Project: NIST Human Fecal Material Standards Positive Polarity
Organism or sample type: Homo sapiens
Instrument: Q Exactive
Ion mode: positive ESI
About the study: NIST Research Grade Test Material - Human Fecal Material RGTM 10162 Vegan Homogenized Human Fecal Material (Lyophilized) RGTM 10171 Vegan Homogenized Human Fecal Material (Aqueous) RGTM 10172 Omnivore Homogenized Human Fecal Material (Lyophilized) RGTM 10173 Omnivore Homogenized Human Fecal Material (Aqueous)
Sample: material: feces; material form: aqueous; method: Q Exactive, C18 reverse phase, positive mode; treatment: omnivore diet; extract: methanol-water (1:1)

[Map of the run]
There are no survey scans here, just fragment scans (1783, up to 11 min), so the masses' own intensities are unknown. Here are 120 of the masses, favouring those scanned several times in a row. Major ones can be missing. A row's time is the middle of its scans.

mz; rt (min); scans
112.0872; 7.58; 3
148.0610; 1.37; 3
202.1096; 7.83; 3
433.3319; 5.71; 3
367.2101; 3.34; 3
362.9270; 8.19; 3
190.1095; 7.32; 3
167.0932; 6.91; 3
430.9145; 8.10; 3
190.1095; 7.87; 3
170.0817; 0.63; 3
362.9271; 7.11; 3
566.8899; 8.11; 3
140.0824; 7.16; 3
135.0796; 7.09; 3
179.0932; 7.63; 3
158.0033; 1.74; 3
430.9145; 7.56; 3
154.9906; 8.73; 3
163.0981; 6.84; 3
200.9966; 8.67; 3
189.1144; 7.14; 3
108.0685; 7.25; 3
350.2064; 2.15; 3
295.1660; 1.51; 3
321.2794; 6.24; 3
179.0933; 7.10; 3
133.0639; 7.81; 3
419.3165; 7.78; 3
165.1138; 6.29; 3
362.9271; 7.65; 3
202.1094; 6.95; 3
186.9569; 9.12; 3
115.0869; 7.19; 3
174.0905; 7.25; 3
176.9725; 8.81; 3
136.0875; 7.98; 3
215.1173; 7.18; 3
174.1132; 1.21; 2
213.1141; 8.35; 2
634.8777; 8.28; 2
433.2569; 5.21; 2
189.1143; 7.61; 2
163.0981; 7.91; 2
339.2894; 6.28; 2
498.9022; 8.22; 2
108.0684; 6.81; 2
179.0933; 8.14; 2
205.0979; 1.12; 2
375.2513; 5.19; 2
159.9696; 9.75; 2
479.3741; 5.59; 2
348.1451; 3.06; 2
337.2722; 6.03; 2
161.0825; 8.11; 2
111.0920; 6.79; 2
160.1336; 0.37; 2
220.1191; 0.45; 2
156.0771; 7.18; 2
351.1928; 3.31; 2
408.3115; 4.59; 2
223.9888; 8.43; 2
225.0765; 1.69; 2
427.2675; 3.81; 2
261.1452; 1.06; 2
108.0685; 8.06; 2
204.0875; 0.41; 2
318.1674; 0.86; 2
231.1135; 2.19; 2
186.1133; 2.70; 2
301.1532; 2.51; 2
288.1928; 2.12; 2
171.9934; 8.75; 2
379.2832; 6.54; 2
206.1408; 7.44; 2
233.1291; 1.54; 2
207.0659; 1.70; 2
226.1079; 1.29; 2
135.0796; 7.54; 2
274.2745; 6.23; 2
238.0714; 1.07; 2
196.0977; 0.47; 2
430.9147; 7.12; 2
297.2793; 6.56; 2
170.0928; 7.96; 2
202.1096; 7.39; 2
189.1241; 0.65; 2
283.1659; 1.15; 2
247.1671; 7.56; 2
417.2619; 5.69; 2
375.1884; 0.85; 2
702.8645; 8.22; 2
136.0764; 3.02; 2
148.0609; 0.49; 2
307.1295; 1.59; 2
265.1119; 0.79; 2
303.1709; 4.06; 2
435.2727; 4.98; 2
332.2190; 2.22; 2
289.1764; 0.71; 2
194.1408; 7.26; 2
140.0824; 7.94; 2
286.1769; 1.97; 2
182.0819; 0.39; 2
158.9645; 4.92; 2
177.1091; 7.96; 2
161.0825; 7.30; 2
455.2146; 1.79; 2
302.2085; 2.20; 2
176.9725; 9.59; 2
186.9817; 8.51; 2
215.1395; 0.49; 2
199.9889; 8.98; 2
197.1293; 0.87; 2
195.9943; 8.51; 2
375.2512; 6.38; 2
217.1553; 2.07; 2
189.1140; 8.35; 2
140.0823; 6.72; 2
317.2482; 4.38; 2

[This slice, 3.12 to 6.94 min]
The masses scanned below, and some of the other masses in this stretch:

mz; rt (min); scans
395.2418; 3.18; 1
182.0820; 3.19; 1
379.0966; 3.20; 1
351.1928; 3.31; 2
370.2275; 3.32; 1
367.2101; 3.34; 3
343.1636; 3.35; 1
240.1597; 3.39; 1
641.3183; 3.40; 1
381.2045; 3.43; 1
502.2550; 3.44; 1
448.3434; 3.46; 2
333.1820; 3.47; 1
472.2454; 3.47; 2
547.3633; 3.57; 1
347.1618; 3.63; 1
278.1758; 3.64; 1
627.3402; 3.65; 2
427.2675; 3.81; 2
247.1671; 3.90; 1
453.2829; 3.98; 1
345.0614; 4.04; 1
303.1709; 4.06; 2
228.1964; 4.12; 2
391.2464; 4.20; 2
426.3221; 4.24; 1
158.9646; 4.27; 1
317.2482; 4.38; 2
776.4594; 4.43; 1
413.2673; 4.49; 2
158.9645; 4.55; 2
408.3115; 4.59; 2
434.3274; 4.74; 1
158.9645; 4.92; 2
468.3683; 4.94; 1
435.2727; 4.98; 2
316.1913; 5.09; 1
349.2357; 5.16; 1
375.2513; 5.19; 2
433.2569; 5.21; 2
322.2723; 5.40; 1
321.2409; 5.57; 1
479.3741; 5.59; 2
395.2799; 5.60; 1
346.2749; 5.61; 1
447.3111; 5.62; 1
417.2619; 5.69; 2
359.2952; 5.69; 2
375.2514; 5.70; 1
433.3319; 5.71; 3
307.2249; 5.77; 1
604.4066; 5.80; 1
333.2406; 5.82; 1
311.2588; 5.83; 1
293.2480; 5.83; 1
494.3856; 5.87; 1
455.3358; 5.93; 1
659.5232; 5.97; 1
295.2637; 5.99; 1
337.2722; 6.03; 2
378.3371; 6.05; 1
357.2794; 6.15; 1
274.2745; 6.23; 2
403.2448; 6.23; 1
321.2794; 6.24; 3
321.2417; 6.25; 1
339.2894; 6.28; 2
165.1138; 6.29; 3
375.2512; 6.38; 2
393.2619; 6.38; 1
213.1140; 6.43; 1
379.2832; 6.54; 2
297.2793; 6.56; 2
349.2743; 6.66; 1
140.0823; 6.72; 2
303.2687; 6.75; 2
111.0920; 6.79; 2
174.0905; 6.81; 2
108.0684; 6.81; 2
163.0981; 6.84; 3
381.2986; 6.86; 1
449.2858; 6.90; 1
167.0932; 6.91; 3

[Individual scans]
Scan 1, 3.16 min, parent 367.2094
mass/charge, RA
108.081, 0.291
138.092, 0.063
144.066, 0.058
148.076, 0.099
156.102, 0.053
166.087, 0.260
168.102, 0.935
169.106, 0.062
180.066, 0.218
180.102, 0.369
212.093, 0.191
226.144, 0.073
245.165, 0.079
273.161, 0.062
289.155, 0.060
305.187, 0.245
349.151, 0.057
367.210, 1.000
Tentative composition C18H32NaO6+. This ion alone may not settle the call. Some main peaks are unassigned, so the spectrum may be mixed.

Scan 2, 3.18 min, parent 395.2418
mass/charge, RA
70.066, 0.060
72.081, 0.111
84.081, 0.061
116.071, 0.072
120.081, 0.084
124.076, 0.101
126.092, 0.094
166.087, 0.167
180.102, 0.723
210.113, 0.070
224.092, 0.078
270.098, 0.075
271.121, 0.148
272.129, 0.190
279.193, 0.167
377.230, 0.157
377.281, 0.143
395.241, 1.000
Low-mass fragments fit 126.092 C7H12NO+, 124.076 C7H10NO+, 120.081 C8H10N+, 116.071 C5H10NO2+, 84.081 C5H10N+, 72.081 C4H10N+, 70.066 C4H8N+.

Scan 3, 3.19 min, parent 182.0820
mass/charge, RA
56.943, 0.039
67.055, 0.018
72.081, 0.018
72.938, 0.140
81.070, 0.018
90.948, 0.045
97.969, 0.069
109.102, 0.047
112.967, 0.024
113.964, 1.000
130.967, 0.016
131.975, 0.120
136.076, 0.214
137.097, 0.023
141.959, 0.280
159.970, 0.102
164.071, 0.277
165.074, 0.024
Tentative composition C9H12NO3+. Some main peaks are unassigned, so the spectrum may be mixed.

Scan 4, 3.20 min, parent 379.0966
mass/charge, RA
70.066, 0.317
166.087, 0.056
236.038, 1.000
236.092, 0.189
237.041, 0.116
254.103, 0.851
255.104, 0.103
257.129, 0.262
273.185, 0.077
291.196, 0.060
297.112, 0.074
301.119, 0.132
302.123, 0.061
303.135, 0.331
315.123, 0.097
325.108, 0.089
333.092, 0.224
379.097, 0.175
Likely formula C17H18N2O6S ([M+H]+, ion C17H19N2O6S+).
Annotated peaks: 70.066: C4H8N+ | 166.087: C9H12NO2+ | 236.038: C11H10NO3S+ | 236.092: C12H14NO4+ | 254.103: C12H16NO5+ | 257.129: C15H17N2O2+ | 301.119: C16H17N2O4+ | 303.135: C16H19N2O4+ | 333.092: C16H17N2O4S+ | 379.097: C17H19N2O6S+ (precursor)

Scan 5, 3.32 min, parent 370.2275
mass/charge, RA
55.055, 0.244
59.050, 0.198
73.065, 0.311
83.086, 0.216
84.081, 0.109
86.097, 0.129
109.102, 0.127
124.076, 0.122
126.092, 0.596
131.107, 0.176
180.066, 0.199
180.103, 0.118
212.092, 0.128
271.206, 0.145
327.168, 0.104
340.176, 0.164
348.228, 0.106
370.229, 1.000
Low-mass fragments fit 131.107 C7H15O2+, 126.092 C7H12NO+, 124.076 C7H10NO+, 109.102 C8H13+, 86.097 C5H12N+, 84.081 C5H10N+, 83.086 C6H11+, 73.065 C4H9O+, 59.050 C3H7O+, 55.055 C4H7+. Often a marker: 86.097 (leucine or isoleucine immonium), 84.081 (lysine or pipecolate immonium); isomers are possible.

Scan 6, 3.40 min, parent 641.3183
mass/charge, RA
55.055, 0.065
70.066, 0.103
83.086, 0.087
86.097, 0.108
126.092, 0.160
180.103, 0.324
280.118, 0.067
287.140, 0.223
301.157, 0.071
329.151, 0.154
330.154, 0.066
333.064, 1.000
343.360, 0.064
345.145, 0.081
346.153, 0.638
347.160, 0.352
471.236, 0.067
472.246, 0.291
Low-mass fragments fit 126.092 C7H12NO+, 86.097 C5H12N+, 83.086 C6H11+, 70.066 C4H8N+, 55.055 C4H7+.

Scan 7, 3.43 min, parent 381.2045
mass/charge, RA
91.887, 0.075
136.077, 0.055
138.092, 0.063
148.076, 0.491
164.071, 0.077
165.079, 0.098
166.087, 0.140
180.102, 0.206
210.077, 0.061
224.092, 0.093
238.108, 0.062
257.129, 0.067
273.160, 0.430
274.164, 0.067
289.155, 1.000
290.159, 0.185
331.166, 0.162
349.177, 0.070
Likely metal adduct ion.

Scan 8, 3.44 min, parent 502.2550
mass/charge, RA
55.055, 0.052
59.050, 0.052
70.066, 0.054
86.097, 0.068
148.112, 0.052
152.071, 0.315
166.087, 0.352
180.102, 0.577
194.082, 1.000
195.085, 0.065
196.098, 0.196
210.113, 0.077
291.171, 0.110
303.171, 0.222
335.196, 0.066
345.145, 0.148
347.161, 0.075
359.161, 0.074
Tentative composition C26H36N3O7+. This ion alone may not settle the call.
Annotated peaks: 55.055: C4H7+ | 59.050: C3H7O+ | 70.066: C4H8N+ | 86.097: C5H12N+ | 148.112: C10H14N+ | 152.071: C8H10NO2+ | 166.087: C9H12NO2+ | 180.102: C10H14NO2+ | 194.082: C10H12NO3+ | 196.098: C10H14NO3+ | 210.113: C11H16NO3+ | 291.171: C16H23N2O3+ | 303.171: C17H23N2O3+ | 345.145: C18H21N2O5+ | 347.161: C18H23N2O5+ | 359.161: C19H23N2O5+

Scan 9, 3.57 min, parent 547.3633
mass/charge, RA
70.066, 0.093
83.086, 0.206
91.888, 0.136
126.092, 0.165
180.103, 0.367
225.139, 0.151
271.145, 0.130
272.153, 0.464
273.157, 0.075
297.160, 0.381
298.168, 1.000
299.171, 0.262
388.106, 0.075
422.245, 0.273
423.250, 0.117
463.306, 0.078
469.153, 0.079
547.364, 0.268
Low-mass fragments fit 126.092 C7H12NO+, 83.086 C6H11+, 70.066 C4H8N+.

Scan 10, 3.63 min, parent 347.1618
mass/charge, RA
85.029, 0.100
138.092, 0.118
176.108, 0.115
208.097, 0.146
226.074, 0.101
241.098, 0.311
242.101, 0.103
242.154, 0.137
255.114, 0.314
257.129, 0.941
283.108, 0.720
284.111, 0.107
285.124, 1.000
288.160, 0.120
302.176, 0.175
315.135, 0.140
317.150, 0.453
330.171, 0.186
Tentative composition C18H23N2O5+.
Annotated peaks: 85.029: C4H5O2+ | 138.092: C8H12NO+ | 176.108: C11H14NO+ | 208.097: C11H14NO3+ | 226.074: C13H10N2O2+• | 241.098: C14H13N2O2+ | 242.154: C16H20NO+ | 255.114: C15H15N2O2+ | 257.129: C15H17N2O2+ | 283.108: C16H15N2O3+ | 285.124: C16H17N2O3+ | 288.160: C17H22NO3+ | 315.135: C17H19N2O4+ | 317.150: C17H21N2O4+

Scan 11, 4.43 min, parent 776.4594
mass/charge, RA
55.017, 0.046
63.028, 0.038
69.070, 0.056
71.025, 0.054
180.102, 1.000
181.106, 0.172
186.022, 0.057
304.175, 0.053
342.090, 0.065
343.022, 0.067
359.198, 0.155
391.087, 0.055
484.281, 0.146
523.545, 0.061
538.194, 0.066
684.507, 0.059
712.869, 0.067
Low-mass fragments fit 71.025 C2H3N2O+, 69.070 C5H9+.

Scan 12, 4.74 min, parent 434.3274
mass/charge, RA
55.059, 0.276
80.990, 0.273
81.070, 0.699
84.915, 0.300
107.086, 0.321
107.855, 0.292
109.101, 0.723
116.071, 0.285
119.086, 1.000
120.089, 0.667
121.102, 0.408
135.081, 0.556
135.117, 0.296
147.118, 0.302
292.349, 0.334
Tentative composition C26H44NO4+.
Annotated peaks: 81.070: C6H9+ | 107.086: C8H11+ | 109.101: C8H13+ | 116.071: C5H10NO2+ | 119.086: C9H11+ | 121.102: C9H13+ | 135.081: C9H11O+ | 135.117: C10H15+ | 147.118: C11H15+

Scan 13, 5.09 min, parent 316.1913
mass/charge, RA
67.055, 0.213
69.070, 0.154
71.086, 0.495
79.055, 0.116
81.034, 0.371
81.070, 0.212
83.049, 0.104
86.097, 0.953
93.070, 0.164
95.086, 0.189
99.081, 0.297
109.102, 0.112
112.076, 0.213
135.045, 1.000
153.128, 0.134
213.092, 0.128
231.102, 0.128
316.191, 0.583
Tentative composition C19H26NO3+. The call may need more than this one scan.
Annotated peaks: 67.055: C5H7+ | 69.070: C5H9+ | 71.086: C5H11+ | 79.055: C6H7+ | 81.034: C5H5O+ | 81.070: C6H9+ | 83.049: C5H7O+ | 86.097: C5H12N+ | 93.070: C7H9+ | 95.086: C7H11+ | 99.081: C6H11O+ | 109.102: C8H13+ | 112.076: C6H10NO+ | 135.045: C8H7O2+ | 153.128: C10H17O+ | 213.092: C14H13O2+ | 231.102: C14H15O3+ | 316.191: C19H26NO3+ (precursor)

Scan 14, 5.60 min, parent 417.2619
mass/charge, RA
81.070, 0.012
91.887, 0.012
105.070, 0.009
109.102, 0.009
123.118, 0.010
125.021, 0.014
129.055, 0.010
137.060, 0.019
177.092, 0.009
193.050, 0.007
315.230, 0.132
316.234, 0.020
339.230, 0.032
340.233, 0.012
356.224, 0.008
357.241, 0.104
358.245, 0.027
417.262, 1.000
Likely formula C23H38O5 ([M+Na]+, ion C23H38NaO5+).
Annotated peaks: 81.070: C6H9+ | 105.070: C8H9+ | 109.102: C8H13+ | 123.118: C9H15+ | 125.021: C4H6NaO3+ | 129.055: C6H9O3+ | 137.060: C8H9O2+ | 177.092: C11H13O2+ | 193.050: C10H9O4+ | 315.230: C19H32NaO2+ | 339.230: C21H32NaO2+ | 357.241: C21H34NaO3+ | 417.262: C23H38NaO5+ (precursor)

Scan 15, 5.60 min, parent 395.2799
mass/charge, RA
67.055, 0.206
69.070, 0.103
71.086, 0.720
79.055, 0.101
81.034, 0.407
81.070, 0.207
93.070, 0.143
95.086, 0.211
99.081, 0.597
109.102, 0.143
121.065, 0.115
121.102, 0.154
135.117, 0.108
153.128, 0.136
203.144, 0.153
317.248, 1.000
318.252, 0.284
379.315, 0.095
Likely formula C23H38O5 ([M+H]+, ion C23H39O5+). This ion alone may not settle the call.
Annotated peaks: 67.055: C5H7+ | 69.070: C5H9+ | 71.086: C5H11+ | 79.055: C6H7+ | 81.034: C5H5O+ | 81.070: C6H9+ | 93.070: C7H9+ | 95.086: C7H11+ | 99.081: C6H11O+ | 109.102: C8H13+ | 121.065: C8H9O+ | 121.102: C9H13+ | 135.117: C10H15+ | 153.128: C10H17O+ | 203.144: C14H19O+ | 317.248: C21H33O2+

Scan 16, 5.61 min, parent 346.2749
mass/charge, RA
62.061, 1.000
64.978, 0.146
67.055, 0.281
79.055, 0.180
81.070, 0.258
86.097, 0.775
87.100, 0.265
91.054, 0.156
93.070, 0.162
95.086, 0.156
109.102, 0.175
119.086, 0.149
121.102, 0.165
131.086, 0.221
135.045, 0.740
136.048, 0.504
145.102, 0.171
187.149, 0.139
Level 3: NAE 20:5 | C22H35NO2 | [M+H]+.
Annotated peaks: 62.061: C2H8NO+ | 67.055: C5H7+ | 79.055: C6H7+ | 81.070: C6H9+ | 91.054: C7H7+ | 93.070: C7H9+ | 95.086: C7H11+ | 109.102: C8H13+ | 119.086: C9H11+ | 121.102: C9H13+ | 131.086: C10H11+ | 135.045: C8H7O2+ | 145.102: C11H13+ | 187.149: C14H19+

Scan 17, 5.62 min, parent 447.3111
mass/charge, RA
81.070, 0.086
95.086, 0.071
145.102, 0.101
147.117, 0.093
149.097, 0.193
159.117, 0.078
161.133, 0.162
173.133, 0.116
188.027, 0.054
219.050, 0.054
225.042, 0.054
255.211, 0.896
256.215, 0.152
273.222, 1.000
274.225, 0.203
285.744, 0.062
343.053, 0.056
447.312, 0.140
Likely formula C27H42O5 ([M+H]+, ion C27H43O5+).
Annotated peaks: 81.070: C6H9+ | 95.086: C7H11+ | 145.102: C11H13+ | 147.117: C11H15+ | 149.097: C10H13O+ | 159.117: C12H15+ | 161.133: C12H17+ | 173.133: C13H17+ | 255.211: C19H27+ | 273.222: C19H29O+ | 447.312: C27H43O5+ (precursor)

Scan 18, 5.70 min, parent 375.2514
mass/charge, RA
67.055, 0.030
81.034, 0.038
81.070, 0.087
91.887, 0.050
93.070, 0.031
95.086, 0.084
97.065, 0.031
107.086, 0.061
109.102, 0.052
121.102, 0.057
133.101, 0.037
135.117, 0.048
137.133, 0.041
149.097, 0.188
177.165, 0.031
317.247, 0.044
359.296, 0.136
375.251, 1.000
Ion formula C21H36NaO4+; adduct and structure open. This ion alone may not settle the call.
Annotated peaks: 67.055: C5H7+ | 81.034: C5H5O+ | 81.070: C6H9+ | 93.070: C7H9+ | 95.086: C7H11+ | 97.065: C6H9O+ | 107.086: C8H11+ | 109.102: C8H13+ | 121.102: C9H13+ | 133.101: C10H13+ | 135.117: C10H15+ | 137.133: C10H17+ | 149.097: C10H13O+ | 177.165: C13H21+ | 317.247: C19H34NaO2+ | 375.251: C21H36NaO4+ (precursor)

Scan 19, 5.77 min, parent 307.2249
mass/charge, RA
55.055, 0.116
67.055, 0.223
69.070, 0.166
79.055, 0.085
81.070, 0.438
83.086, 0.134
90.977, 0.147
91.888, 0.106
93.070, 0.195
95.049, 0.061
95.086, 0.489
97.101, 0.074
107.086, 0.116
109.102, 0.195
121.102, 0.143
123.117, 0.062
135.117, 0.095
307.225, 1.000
Ion formula C17H32NaO3+; adduct and structure open. This ion alone may not settle the call.
Annotated peaks: 55.055: C4H7+ | 67.055: C5H7+ | 69.070: C5H9+ | 79.055: C6H7+ | 81.070: C6H9+ | 83.086: C6H11+ | 93.070: C7H9+ | 95.049: C6H7O+ | 95.086: C7H11+ | 97.101: C7H13+ | 107.086: C8H11+ | 109.102: C8H13+ | 121.102: C9H13+ | 123.117: C9H15+ | 135.117: C10H15+ | 307.225: C17H32NaO3+ (precursor)

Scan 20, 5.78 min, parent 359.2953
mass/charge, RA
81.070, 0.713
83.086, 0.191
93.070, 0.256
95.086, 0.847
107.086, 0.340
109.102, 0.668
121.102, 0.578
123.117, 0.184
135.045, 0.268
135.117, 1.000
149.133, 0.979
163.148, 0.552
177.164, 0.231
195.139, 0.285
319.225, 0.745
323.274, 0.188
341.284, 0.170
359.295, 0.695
Neutral formula C24H40O3 ([M+H-H2O]+); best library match Lithocholic acid, SMILES CC(CCC(=O)O)C1CCC2C3CCC4CC(O)CCC4(C)C3CCC12C. (Lipids and lipid-like molecules / Steroids and steroid derivatives).
Annotated peaks: 81.070: C6H9+ | 83.086: C6H11+ | 93.070: C7H9+ | 95.086: C7H11+ | 107.086: C8H11+ | 109.102: C8H13+ | 121.102: C9H13+ | 123.117: C9H15+ | 135.117: C10H15+ | 149.133: C11H17+ | 163.148: C12H19+ | 177.164: C13H21+ | 195.139: C12H19O2+ | 323.274: C24H35+ | 341.284: C24H37O+ | 359.295: C24H39O2+ (precursor)

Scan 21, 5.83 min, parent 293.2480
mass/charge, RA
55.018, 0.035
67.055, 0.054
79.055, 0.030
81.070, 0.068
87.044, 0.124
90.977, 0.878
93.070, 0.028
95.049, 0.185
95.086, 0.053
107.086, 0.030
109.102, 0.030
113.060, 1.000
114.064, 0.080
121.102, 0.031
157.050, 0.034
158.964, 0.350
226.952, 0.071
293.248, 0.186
Tentative composition C19H33O2+.
Annotated peaks: 67.055: C5H7+ | 81.070: C6H9+ | 87.044: C4H7O2+ | 95.049: C6H7O+ | 95.086: C7H11+ | 113.060: C6H9O2+ | 293.248: C19H33O2+ (precursor)

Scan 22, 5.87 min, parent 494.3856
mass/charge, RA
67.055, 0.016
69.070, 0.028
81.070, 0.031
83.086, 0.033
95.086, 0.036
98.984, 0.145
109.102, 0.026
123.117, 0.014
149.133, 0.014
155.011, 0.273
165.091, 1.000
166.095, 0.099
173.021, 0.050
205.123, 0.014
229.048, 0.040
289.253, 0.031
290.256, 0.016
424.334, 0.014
Likely formula C29H48O5 ([M+NH4]+, ion C29H52NO5+). Class: Prenol lipids.
Annotated peaks: 165.091: C10H13O2+
Chance of each structure for C29H48O5 [M+NH4]+: Cc1c(C)c2c(c(C)c1O)CCC(C)(CCCC(C)CCCC(C)(O)CCCC(C)C(=O)O)O2 (in silico) (0.15) | other (0.85)

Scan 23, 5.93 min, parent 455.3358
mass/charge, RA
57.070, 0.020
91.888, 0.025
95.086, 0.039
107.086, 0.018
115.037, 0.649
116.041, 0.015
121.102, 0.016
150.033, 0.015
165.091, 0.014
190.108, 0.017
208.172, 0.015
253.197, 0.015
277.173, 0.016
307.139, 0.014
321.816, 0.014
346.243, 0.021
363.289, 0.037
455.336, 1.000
Likely formula C24H48O6 ([M+Na]+, ion C24H48NaO6+).
Annotated peaks: 95.086: C7H11+ | 115.037: C3H8NaO3+ | 363.289: C21H40NaO3+ | 455.336: C24H48NaO6+ (precursor)

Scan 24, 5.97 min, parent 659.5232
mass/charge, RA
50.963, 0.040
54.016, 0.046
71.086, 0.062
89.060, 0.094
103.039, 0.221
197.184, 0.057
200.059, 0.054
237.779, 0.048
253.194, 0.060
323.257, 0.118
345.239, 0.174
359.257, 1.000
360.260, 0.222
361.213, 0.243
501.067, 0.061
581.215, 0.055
Low-mass fragments fit 103.039 C4H7O3+, 89.060 C4H9O2+, 71.086 C5H11+.

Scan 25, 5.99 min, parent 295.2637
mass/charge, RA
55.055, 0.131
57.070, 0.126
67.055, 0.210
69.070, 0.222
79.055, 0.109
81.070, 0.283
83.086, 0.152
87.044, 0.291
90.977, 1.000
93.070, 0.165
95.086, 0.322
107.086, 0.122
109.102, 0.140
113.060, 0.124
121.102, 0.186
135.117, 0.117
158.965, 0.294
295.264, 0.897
Ion formula C19H35O2+; adduct and structure open. Class: Fatty Acyls.
Annotated peaks: 55.055: C4H7+ | 57.070: C4H9+ | 67.055: C5H7+ | 69.070: C5H9+ | 79.055: C6H7+ | 81.070: C6H9+ | 83.086: C6H11+ | 87.044: C4H7O2+ | 93.070: C7H9+ | 95.086: C7H11+ | 107.086: C8H11+ | 109.102: C8H13+ | 113.060: C6H9O2+ | 121.102: C9H13+ | 135.117: C10H15+ | 295.264: C19H35O2+ (precursor)

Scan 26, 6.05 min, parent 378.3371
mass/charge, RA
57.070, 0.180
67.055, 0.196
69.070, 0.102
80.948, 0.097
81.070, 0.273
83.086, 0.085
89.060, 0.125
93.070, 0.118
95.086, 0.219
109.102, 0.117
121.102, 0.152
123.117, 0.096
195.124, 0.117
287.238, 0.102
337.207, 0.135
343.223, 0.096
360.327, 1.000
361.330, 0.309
Ion formula C24H44NO2+; adduct and structure open.
Annotated peaks: 57.070: C4H9+ | 67.055: C5H7+ | 69.070: C5H9+ | 81.070: C6H9+ | 83.086: C6H11+ | 93.070: C7H9+ | 95.086: C7H11+ | 109.102: C8H13+ | 121.102: C9H13+ | 123.117: C9H15+ | 360.327: C24H42NO+

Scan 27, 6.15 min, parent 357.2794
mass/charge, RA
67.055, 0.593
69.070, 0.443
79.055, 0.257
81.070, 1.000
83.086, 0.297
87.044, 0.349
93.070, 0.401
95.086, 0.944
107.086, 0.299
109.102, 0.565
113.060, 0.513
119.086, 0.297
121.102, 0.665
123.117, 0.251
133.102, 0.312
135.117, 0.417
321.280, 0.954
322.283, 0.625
Ion formula C24H37O2+; adduct and structure open.
Annotated peaks: 67.055: C5H7+ | 69.070: C5H9+ | 79.055: C6H7+ | 81.070: C6H9+ | 83.086: C6H11+ | 87.044: C4H7O2+ | 93.070: C7H9+ | 95.086: C7H11+ | 107.086: C8H11+ | 109.102: C8H13+ | 113.060: C6H9O2+ | 119.086: C9H11+ | 121.102: C9H13+ | 123.117: C9H15+ | 133.102: C10H13+ | 135.117: C10H15+

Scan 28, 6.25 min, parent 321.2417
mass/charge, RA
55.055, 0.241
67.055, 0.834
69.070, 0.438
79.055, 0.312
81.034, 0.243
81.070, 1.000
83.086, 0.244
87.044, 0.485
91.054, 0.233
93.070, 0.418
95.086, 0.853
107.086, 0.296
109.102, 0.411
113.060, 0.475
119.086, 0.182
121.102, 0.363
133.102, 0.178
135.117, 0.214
Tentative composition C18H34NaO3+.
Annotated peaks: 55.055: C4H7+ | 67.055: C5H7+ | 69.070: C5H9+ | 79.055: C6H7+ | 81.034: C5H5O+ | 81.070: C6H9+ | 83.086: C6H11+ | 87.044: C4H7O2+ | 91.054: C7H7+ | 93.070: C7H9+ | 95.086: C7H11+ | 107.086: C8H11+ | 109.102: C8H13+ | 113.060: C6H9O2+ | 119.086: C9H11+ | 121.102: C9H13+ | 133.102: C10H13+ | 135.117: C10H15+

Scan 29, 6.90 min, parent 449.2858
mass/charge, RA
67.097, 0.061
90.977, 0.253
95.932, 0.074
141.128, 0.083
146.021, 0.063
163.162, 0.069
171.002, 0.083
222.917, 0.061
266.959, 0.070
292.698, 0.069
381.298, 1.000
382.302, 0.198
Low-mass fragments fit 141.128 C9H17O+. Ranked ion formulas (unconfirmed): C21H41N2O8+ 0.09.

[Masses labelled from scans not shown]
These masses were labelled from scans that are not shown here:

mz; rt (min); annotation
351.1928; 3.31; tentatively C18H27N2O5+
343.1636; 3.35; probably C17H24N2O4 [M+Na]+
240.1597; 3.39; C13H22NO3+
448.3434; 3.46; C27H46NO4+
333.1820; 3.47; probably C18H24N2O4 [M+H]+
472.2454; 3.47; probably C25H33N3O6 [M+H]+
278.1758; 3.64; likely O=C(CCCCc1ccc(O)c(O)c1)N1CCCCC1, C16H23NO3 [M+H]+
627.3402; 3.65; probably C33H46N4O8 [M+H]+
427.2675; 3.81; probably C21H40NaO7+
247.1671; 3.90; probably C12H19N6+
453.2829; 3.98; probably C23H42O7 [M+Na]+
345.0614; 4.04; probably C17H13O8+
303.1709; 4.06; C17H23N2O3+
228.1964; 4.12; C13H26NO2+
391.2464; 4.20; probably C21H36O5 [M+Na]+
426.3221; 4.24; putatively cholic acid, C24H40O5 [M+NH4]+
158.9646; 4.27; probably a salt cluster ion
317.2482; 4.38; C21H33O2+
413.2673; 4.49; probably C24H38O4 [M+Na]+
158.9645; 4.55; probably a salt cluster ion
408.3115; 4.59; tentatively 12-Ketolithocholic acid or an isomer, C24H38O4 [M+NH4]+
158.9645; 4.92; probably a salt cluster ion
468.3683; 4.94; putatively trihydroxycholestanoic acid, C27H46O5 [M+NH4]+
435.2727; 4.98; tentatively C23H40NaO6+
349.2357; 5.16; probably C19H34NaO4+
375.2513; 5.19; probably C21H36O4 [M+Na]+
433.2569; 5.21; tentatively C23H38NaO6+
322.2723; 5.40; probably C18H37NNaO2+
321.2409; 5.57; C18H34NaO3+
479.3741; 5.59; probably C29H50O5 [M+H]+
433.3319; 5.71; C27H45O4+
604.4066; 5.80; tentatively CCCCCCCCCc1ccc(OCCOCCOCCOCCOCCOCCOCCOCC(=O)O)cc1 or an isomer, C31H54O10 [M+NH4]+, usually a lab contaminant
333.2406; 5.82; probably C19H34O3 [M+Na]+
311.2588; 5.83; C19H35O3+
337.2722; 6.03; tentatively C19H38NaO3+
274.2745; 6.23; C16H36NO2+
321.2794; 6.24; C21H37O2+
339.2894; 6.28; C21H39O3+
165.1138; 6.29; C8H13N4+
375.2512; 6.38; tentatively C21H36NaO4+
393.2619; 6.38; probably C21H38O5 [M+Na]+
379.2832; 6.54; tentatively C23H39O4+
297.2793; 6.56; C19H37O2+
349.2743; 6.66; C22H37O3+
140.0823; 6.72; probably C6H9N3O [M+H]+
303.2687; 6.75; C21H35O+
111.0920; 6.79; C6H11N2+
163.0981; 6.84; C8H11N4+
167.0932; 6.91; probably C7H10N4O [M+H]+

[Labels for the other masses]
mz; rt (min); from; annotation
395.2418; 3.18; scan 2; no label
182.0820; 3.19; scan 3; tentatively C9H12NO3+ (the spectrum may be mixed)
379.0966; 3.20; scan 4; probably C17H18N2O6S [M+H]+
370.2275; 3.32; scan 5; no label
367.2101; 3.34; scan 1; tentatively C18H32NaO6+ (the spectrum may be mixed)
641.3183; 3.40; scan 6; no label
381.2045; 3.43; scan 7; probably a metal adduct ion
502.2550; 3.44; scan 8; tentatively C26H36N3O7+
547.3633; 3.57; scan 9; no label
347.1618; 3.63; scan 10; tentatively C18H23N2O5+
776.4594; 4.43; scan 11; no label
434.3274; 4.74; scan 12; tentatively C26H44NO4+
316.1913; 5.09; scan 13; tentatively C19H26NO3+
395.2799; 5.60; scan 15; probably C23H38O5 [M+H]+
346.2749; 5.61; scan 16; NAE 20:5, C22H35NO2 [M+H]+
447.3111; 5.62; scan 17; probably C27H42O5 [M+H]+
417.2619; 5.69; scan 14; probably C23H38O5 [M+Na]+
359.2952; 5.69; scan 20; putatively Lithocholic acid, C24H40O3 [M+H-H2O]+
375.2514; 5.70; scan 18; probably C21H36NaO4+
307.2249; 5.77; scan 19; probably C17H32NaO3+
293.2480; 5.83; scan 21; tentatively C19H33O2+
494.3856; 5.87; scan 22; probably C29H48O5 [M+NH4]+
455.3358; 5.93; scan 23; probably C24H48O6 [M+Na]+
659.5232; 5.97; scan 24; no label
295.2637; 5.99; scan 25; C19H35O2+
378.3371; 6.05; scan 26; C24H44NO2+
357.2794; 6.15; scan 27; C24H37O2+
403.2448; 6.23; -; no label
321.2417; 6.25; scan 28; tentatively C18H34NaO3+
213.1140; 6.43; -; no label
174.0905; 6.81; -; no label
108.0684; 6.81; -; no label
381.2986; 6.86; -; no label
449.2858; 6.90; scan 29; no label